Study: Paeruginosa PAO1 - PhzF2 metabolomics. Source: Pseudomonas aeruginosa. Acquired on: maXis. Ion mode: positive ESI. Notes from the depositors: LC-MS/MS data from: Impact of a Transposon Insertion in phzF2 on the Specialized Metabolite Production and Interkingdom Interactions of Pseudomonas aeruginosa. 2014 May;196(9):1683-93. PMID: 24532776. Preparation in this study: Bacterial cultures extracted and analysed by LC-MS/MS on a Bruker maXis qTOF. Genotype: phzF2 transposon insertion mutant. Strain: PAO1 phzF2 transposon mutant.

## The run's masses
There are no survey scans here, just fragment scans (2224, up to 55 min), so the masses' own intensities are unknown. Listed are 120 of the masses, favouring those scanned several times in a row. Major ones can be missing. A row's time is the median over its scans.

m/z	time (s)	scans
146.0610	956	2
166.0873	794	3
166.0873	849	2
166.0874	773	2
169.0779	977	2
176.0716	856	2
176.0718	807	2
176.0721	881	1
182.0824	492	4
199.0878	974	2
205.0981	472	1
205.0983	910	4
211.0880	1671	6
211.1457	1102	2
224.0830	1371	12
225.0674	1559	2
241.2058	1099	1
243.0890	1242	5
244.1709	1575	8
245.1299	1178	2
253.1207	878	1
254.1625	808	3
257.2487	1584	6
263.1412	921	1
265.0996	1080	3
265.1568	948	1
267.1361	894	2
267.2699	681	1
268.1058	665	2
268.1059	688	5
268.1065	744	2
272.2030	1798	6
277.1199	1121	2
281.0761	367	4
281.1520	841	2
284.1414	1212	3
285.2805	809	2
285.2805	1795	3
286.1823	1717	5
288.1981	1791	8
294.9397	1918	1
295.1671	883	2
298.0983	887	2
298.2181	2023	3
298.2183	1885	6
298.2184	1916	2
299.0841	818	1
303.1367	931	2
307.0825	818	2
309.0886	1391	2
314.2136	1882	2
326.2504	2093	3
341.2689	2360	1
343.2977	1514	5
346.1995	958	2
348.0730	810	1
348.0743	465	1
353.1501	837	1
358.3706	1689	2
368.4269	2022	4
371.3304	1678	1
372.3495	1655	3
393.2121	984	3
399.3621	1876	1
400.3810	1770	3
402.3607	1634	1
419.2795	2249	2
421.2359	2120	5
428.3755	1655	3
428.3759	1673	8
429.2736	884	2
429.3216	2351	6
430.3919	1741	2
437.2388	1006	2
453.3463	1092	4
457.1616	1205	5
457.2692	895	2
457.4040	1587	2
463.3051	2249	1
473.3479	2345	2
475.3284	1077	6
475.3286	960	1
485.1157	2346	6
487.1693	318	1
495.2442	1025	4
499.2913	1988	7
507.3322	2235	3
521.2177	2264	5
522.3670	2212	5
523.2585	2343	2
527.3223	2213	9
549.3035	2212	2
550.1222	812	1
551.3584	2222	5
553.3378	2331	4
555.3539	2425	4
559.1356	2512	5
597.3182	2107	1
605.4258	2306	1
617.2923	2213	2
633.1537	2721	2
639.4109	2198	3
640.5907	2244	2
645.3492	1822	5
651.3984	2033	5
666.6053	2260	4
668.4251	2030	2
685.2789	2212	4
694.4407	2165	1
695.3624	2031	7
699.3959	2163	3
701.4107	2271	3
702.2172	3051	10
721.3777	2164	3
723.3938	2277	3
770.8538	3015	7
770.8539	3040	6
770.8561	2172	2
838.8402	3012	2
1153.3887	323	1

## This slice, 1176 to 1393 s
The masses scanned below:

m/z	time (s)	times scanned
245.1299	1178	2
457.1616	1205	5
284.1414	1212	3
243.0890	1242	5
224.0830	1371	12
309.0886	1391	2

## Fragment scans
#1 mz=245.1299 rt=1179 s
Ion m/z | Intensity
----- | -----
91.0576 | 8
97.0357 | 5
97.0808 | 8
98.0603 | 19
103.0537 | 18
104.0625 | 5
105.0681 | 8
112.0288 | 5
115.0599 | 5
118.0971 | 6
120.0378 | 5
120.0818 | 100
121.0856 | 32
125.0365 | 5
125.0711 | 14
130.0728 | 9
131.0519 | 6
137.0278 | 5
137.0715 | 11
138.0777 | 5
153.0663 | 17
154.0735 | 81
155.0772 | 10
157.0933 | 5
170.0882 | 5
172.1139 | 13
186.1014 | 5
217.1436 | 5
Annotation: Tentatively cyclo(L-Phe-D-Pro), O=C1NC(Cc2ccccc2)C(=O)N2CCCC12 or a related isomer (C14H16N2O2, [M+H]+).
Peak formulas, by exact mass: 98.0603 C5H8NO+; 103.0537 C8H7+; 120.0818 C8H10N+; 125.0711 C6H9N2O+; 137.0715 C7H9N2O+; 153.0663 C7H9N2O2+; 172.1139 C12H14N+
Structure candidates for C14H16N2O2 [M+H]+, most likely first: cyclo(L-Phe-D-Pro), O=C1NC(Cc2ccccc2)C(=O)N2CCCC12: 0.36; other: 0.64

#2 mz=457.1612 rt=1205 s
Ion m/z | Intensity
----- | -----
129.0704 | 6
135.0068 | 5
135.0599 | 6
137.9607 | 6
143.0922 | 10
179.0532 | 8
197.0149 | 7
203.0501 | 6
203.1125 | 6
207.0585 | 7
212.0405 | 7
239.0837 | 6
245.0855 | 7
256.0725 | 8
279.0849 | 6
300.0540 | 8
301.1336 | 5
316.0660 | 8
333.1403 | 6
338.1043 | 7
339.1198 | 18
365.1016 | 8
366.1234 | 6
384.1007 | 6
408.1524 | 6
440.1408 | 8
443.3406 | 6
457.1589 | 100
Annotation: Formula: undetermined. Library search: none.

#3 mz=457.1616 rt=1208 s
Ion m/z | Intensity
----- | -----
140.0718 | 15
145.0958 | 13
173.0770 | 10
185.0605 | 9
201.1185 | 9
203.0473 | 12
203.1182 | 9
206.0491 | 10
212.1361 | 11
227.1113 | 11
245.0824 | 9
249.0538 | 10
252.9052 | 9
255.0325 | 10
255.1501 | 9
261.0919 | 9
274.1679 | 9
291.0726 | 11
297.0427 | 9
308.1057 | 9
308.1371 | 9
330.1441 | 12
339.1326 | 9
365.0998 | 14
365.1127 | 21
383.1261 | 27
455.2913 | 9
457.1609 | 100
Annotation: Formula: undetermined. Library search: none.

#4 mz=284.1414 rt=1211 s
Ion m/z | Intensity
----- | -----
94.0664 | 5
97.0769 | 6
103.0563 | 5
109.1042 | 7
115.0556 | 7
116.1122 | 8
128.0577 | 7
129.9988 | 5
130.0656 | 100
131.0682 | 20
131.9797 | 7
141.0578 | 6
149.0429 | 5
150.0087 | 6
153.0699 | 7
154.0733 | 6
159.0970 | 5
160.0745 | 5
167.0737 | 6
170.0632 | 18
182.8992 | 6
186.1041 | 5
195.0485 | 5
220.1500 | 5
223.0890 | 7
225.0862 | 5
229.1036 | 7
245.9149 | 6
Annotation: Tentatively cyclo(L-Trp-L-Pro), O=C1NC(Cc2c[nH]c3ccccc23)C(=O)N2CCCC12 or a related isomer (C16H17N3O2, [M+H]+).
Peak formulas, by exact mass: 94.0664 C6H8N+; 97.0769 C5H9N2+; 115.0556 C9H7+; 130.0656 C9H8N+; 153.0699 C12H9+; 160.0745 C10H10NO+

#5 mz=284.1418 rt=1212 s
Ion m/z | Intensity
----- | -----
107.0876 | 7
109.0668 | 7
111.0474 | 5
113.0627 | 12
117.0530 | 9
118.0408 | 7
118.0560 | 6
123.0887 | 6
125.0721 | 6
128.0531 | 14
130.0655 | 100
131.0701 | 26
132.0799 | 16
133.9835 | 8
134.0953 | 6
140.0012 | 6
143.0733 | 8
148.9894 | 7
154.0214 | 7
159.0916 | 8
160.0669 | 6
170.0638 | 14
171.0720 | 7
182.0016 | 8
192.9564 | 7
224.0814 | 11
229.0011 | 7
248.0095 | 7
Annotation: Tentatively cyclo(L-Trp-L-Pro), O=C1NC(Cc2c[nH]c3ccccc23)C(=O)N2CCCC12 or a related isomer (C16H17N3O2, [M+H]+). Likely class: Carboxylic acids and derivatives.
Peak formulas, by exact mass: 118.0408 C6H4N3+; 125.0721 C6H9N2O+; 130.0655 C9H8N+; 132.0799 C9H10N+; 134.0953 C9H12N+; 159.0916 C10H11N2+; 224.0814 C13H10N3O+

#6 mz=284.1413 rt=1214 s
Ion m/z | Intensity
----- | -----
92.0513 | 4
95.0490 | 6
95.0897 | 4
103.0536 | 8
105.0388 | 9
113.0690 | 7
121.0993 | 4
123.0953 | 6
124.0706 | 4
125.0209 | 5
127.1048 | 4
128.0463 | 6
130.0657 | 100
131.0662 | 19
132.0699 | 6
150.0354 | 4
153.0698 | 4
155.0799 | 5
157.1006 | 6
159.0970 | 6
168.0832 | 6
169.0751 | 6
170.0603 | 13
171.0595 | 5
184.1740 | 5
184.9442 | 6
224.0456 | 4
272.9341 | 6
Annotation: Ion C16H18N3O2+, likely [M+H]+ of C16H17N3O2; structure open.
Peak formulas, by exact mass: 95.0490 C6H7O+; 103.0536 C8H7+; 128.0463 C4H6N3O2+; 130.0657 C9H8N+; 153.0698 C12H9+; 157.1006 C12H13+; 169.0751 C11H9N2+; 170.0603 C11H8NO+
Structure candidates for C16H17N3O2 [M+H]+, most likely first: cyclo(L-Trp-L-Pro), O=C1NC(Cc2c[nH]c3ccccc23)C(=O)N2CCCC12: 0.36; CC=C1NC(=O)C(Cc2c[nH]c3ccccc23)N(C)C1=O: 0.04; other: 0.60

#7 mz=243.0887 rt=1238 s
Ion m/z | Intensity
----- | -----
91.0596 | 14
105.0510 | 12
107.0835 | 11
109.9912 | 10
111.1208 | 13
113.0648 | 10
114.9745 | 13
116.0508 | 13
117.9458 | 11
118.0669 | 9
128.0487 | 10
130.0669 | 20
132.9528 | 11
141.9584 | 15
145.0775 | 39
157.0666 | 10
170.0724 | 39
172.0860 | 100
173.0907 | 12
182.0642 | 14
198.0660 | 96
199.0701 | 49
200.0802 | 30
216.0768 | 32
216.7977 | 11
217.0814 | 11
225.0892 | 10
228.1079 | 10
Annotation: [M+H]+ of C12H10N4O2; best candidate, uncertain: lumichrome, Cc1cc2nc3[nH]c(=O)[nH]c(=O)c3nc2cc1C.
Peak formulas, by exact mass: 116.0508 C8H6N+; 128.0487 C9H6N+; 145.0775 C9H9N2+; 170.0724 C10H8N3+; 172.0860 C10H10N3+; 198.0660 C11H8N3O+; 200.0802 C11H10N3O+; 216.0768 C11H10N3O2+
Structure candidates for C12H10N4O2 [M+H]+, most likely first: lumichrome, Cc1cc2nc3[nH]c(=O)[nH]c(=O)c3nc2cc1C: 0.56; other: 0.44

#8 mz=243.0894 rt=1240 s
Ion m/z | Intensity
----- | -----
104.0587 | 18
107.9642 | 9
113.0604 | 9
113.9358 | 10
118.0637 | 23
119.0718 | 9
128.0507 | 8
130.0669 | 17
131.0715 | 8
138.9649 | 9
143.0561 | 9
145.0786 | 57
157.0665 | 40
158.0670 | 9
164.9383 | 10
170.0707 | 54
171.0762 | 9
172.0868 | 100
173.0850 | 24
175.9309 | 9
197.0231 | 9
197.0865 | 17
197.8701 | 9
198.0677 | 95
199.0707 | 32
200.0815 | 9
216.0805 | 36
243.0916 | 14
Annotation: [M+H]+ of C12H10N4O2; best candidate, uncertain: lumichrome, Cc1cc2nc3[nH]c(=O)[nH]c(=O)c3nc2cc1C. A better scan would help confirm this.
Peak formulas, by exact mass: 118.0637 C8H8N+; 128.0507 C9H6N+; 143.0561 C4H7N4O2+; 170.0707 C10H8N3+; 172.0868 C10H10N3+; 198.0677 C11H8N3O+; 200.0815 C11H10N3O+
Structure candidates for C12H10N4O2 [M+H]+, most likely first: lumichrome, Cc1cc2nc3[nH]c(=O)[nH]c(=O)c3nc2cc1C: 0.52; other: 0.48

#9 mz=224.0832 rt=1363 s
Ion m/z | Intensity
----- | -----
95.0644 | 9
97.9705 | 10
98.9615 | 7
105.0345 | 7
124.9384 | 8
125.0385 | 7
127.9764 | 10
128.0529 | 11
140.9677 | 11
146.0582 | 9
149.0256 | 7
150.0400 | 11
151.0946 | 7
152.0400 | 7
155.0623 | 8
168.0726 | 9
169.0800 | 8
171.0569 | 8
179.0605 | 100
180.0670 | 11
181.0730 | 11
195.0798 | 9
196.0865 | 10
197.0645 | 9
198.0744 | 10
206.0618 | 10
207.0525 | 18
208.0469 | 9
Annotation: Best ion formula, uncertain: C13H10N3O+.
Peak formulas, by exact mass: 105.0345 C7H5O+; 171.0569 C10H7N2O+; 179.0605 C12H7N2+; 196.0865 C12H10N3+
Structure candidates for C13H9N3O [M+H]+, most likely first: phenazine-1-carboxamide, NC(=O)c1cccc2nc3ccccc3nc12: 0.16; other: 0.84

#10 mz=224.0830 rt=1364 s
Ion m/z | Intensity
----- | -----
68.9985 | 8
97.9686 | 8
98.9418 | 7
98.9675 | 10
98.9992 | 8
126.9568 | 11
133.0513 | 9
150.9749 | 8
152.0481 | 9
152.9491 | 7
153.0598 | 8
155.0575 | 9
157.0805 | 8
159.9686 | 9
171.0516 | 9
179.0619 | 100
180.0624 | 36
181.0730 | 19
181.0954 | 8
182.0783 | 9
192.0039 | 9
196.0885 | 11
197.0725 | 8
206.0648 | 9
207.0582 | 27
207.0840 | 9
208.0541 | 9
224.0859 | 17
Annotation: Tentatively phenazine-1-carboxamide, NC(=O)c1cccc2nc3ccccc3nc12 or a related isomer (C13H9N3O, [M+H]+).
Peak formulas, by exact mass: 152.0481 C11H6N+; 179.0619 C12H7N2+; 196.0885 C12H10N3+; 197.0725 C12H9N2O+
Structure candidates for C13H9N3O [M+H]+, most likely first: phenazine-1-carboxamide, NC(=O)c1cccc2nc3ccccc3nc12: 0.45; other: 0.55

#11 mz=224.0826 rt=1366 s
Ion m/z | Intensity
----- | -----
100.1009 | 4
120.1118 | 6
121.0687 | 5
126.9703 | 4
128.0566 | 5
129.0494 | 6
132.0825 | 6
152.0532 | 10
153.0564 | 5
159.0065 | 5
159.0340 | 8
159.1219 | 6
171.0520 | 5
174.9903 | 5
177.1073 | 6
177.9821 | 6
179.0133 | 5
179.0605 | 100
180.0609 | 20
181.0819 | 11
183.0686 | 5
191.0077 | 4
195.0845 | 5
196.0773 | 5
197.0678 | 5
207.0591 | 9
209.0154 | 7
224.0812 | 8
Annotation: Tentatively phenazine-1-carboxamide, NC(=O)c1cccc2nc3ccccc3nc12 or a related isomer (C13H9N3O, [M+H]+).
Peak formulas, by exact mass: 179.0605 C12H7N2+; 224.0812 precursor
Structure candidates for C13H9N3O [M+H]+, most likely first: phenazine-1-carboxamide, NC(=O)c1cccc2nc3ccccc3nc12: 0.45; other: 0.55

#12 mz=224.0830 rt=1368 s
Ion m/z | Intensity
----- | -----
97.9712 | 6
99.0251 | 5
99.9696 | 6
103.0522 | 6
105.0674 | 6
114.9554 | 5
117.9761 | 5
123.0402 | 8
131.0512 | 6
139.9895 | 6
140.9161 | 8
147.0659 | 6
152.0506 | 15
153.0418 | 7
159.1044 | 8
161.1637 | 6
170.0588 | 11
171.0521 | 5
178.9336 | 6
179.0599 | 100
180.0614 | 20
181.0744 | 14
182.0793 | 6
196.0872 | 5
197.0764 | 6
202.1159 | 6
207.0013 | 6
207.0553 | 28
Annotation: Tentatively phenazine-1-carboxamide, NC(=O)c1cccc2nc3ccccc3nc12 or a related isomer (C13H9N3O, [M+H]+). A better scan would help confirm this.
Peak formulas, by exact mass: 152.0506 C11H6N+; 170.0588 C11H8NO+; 179.0599 C12H7N2+; 181.0744 C12H9N2+; 196.0872 C12H10N3+; 207.0553 C13H7N2O+
Structure candidates for C13H9N3O [M+H]+, most likely first: phenazine-1-carboxamide, NC(=O)c1cccc2nc3ccccc3nc12: 0.36; other: 0.64

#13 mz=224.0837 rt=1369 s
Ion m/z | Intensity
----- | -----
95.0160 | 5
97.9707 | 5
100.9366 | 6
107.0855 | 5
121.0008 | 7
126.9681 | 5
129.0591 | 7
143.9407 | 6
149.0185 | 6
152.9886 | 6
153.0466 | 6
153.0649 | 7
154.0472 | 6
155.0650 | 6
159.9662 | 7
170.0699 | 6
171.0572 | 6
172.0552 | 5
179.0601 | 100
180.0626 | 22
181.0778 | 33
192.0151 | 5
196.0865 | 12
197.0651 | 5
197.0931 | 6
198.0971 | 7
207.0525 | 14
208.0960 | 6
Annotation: Ion C13H10N3O+, likely [M+H]+ of C13H9N3O; structure open. A better scan would help confirm this.
Peak formulas, by exact mass: 170.0699 C10H8N3+; 179.0601 C12H7N2+; 181.0778 C12H9N2+; 196.0865 C12H10N3+
Structure candidates for C13H9N3O [M+H]+, most likely first: phenazine-1-carboxamide, NC(=O)c1cccc2nc3ccccc3nc12: 0.36; other: 0.64

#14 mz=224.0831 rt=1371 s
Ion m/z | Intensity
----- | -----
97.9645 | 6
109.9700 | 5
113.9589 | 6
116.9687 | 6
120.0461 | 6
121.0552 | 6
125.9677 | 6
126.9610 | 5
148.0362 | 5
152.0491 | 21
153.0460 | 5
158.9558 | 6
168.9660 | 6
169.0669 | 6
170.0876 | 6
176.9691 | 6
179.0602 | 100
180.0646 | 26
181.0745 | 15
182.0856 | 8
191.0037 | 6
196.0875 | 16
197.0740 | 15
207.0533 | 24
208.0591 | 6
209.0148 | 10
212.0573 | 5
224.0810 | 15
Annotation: Ion C13H10N3O+, likely [M+H]+ of C13H9N3O; structure open. A better scan would help confirm this.
Peak formulas, by exact mass: 120.0461 C7H6NO+; 152.0491 C11H6N+; 179.0602 C12H7N2+; 181.0745 C12H9N2+; 196.0875 C12H10N3+; 224.0810 precursor
Structure candidates for C13H9N3O [M+H]+, most likely first: phenazine-1-carboxamide, NC(=O)c1cccc2nc3ccccc3nc12: 0.36; other: 0.64

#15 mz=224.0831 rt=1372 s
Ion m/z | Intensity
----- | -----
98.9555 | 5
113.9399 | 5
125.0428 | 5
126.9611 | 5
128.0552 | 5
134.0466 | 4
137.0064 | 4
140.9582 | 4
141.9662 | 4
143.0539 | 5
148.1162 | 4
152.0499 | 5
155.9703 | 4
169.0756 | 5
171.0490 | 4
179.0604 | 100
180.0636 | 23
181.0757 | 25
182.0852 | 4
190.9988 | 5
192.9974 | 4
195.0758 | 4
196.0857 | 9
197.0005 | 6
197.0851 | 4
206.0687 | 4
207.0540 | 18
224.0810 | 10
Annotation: Likely phenazine-1-carboxamide, NC(=O)c1cccc2nc3ccccc3nc12 (C13H9N3O, [M+H]+).
Peak formulas, by exact mass: 152.0499 C11H6N+; 169.0756 C11H9N2+; 179.0604 C12H7N2+; 181.0757 C12H9N2+; 196.0857 C12H10N3+; 207.0540 C13H7N2O+; 224.0810 precursor
Structure candidates for C13H9N3O [M+H]+, most likely first: phenazine-1-carboxamide, NC(=O)c1cccc2nc3ccccc3nc12: 0.87; other: 0.13

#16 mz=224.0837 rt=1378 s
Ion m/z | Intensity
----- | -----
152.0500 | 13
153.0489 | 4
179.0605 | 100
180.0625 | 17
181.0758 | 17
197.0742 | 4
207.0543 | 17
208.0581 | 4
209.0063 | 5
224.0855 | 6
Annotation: Ion C13H10N3O+, likely [M+H]+ of C13H9N3O; structure open. A better scan would help confirm this.
Peak formulas, by exact mass: 152.0500 C11H6N+; 179.0605 C12H7N2+; 181.0758 C12H9N2+; 207.0543 C13H7N2O+
Structure candidates for C13H9N3O [M+H]+, most likely first: phenazine-1-carboxamide, NC(=O)c1cccc2nc3ccccc3nc12: 0.36; other: 0.64

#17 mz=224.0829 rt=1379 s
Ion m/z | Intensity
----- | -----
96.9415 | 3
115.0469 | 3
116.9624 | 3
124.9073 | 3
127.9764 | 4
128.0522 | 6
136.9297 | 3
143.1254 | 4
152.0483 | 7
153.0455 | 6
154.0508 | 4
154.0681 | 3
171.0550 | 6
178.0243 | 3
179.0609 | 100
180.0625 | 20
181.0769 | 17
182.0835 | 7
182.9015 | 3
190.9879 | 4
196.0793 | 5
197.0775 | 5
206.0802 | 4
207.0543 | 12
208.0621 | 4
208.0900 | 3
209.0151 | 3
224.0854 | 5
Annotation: Likely phenazine-1-carboxamide, NC(=O)c1cccc2nc3ccccc3nc12 (C13H9N3O, [M+H]+). Likely class: Diazanaphthalenes.
Peak formulas, by exact mass: 152.0483 C11H6N+; 171.0550 C10H7N2O+; 179.0609 C12H7N2+; 181.0769 C12H9N2+; 207.0543 C13H7N2O+
Structure candidates for C13H9N3O [M+H]+, most likely first: phenazine-1-carboxamide, NC(=O)c1cccc2nc3ccccc3nc12: 0.89; other: 0.11

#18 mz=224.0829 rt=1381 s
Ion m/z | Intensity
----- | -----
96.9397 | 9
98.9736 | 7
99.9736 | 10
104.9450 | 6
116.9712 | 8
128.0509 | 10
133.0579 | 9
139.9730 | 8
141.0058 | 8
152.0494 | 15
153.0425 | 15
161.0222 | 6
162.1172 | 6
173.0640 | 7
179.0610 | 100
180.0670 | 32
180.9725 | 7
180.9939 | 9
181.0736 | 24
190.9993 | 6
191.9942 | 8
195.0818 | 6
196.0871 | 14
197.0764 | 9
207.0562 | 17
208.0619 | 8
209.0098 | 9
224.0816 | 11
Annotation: Ion C13H10N3O+, likely [M+H]+ of C13H9N3O; structure open. A better scan would help confirm this.
Peak formulas, by exact mass: 128.0509 C9H6N+; 152.0494 C11H6N+; 179.0610 C12H7N2+; 196.0871 C12H10N3+; 207.0562 C13H7N2O+; 224.0816 precursor
Structure candidates for C13H9N3O [M+H]+, most likely first: phenazine-1-carboxamide, NC(=O)c1cccc2nc3ccccc3nc12: 0.36; other: 0.64

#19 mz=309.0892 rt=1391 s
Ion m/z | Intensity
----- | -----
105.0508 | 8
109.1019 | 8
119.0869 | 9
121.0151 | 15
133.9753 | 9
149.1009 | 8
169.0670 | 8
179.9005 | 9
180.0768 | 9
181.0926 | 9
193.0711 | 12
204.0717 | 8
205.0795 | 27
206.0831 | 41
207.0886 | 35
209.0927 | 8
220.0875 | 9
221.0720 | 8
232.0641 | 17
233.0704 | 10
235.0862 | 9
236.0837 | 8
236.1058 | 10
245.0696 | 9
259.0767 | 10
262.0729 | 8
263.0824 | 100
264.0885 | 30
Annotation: Best ion formula, uncertain: C17H13N2O4+.

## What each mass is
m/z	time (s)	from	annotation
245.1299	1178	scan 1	tentatively cyclo(L-Phe-D-Pro) or an isomer, C14H16N2O2 [M+H]+
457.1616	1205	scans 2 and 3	unlabelled
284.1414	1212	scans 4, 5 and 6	tentatively cyclo(L-Trp-L-Pro) or an isomer, C16H17N3O2 [M+H]+
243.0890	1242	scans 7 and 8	tentatively lumichrome, C12H10N4O2 [M+H]+
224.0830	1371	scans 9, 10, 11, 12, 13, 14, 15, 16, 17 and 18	likely phenazine-1-carboxamide, C13H9N3O [M+H]+
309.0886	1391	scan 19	tentatively C17H13N2O4+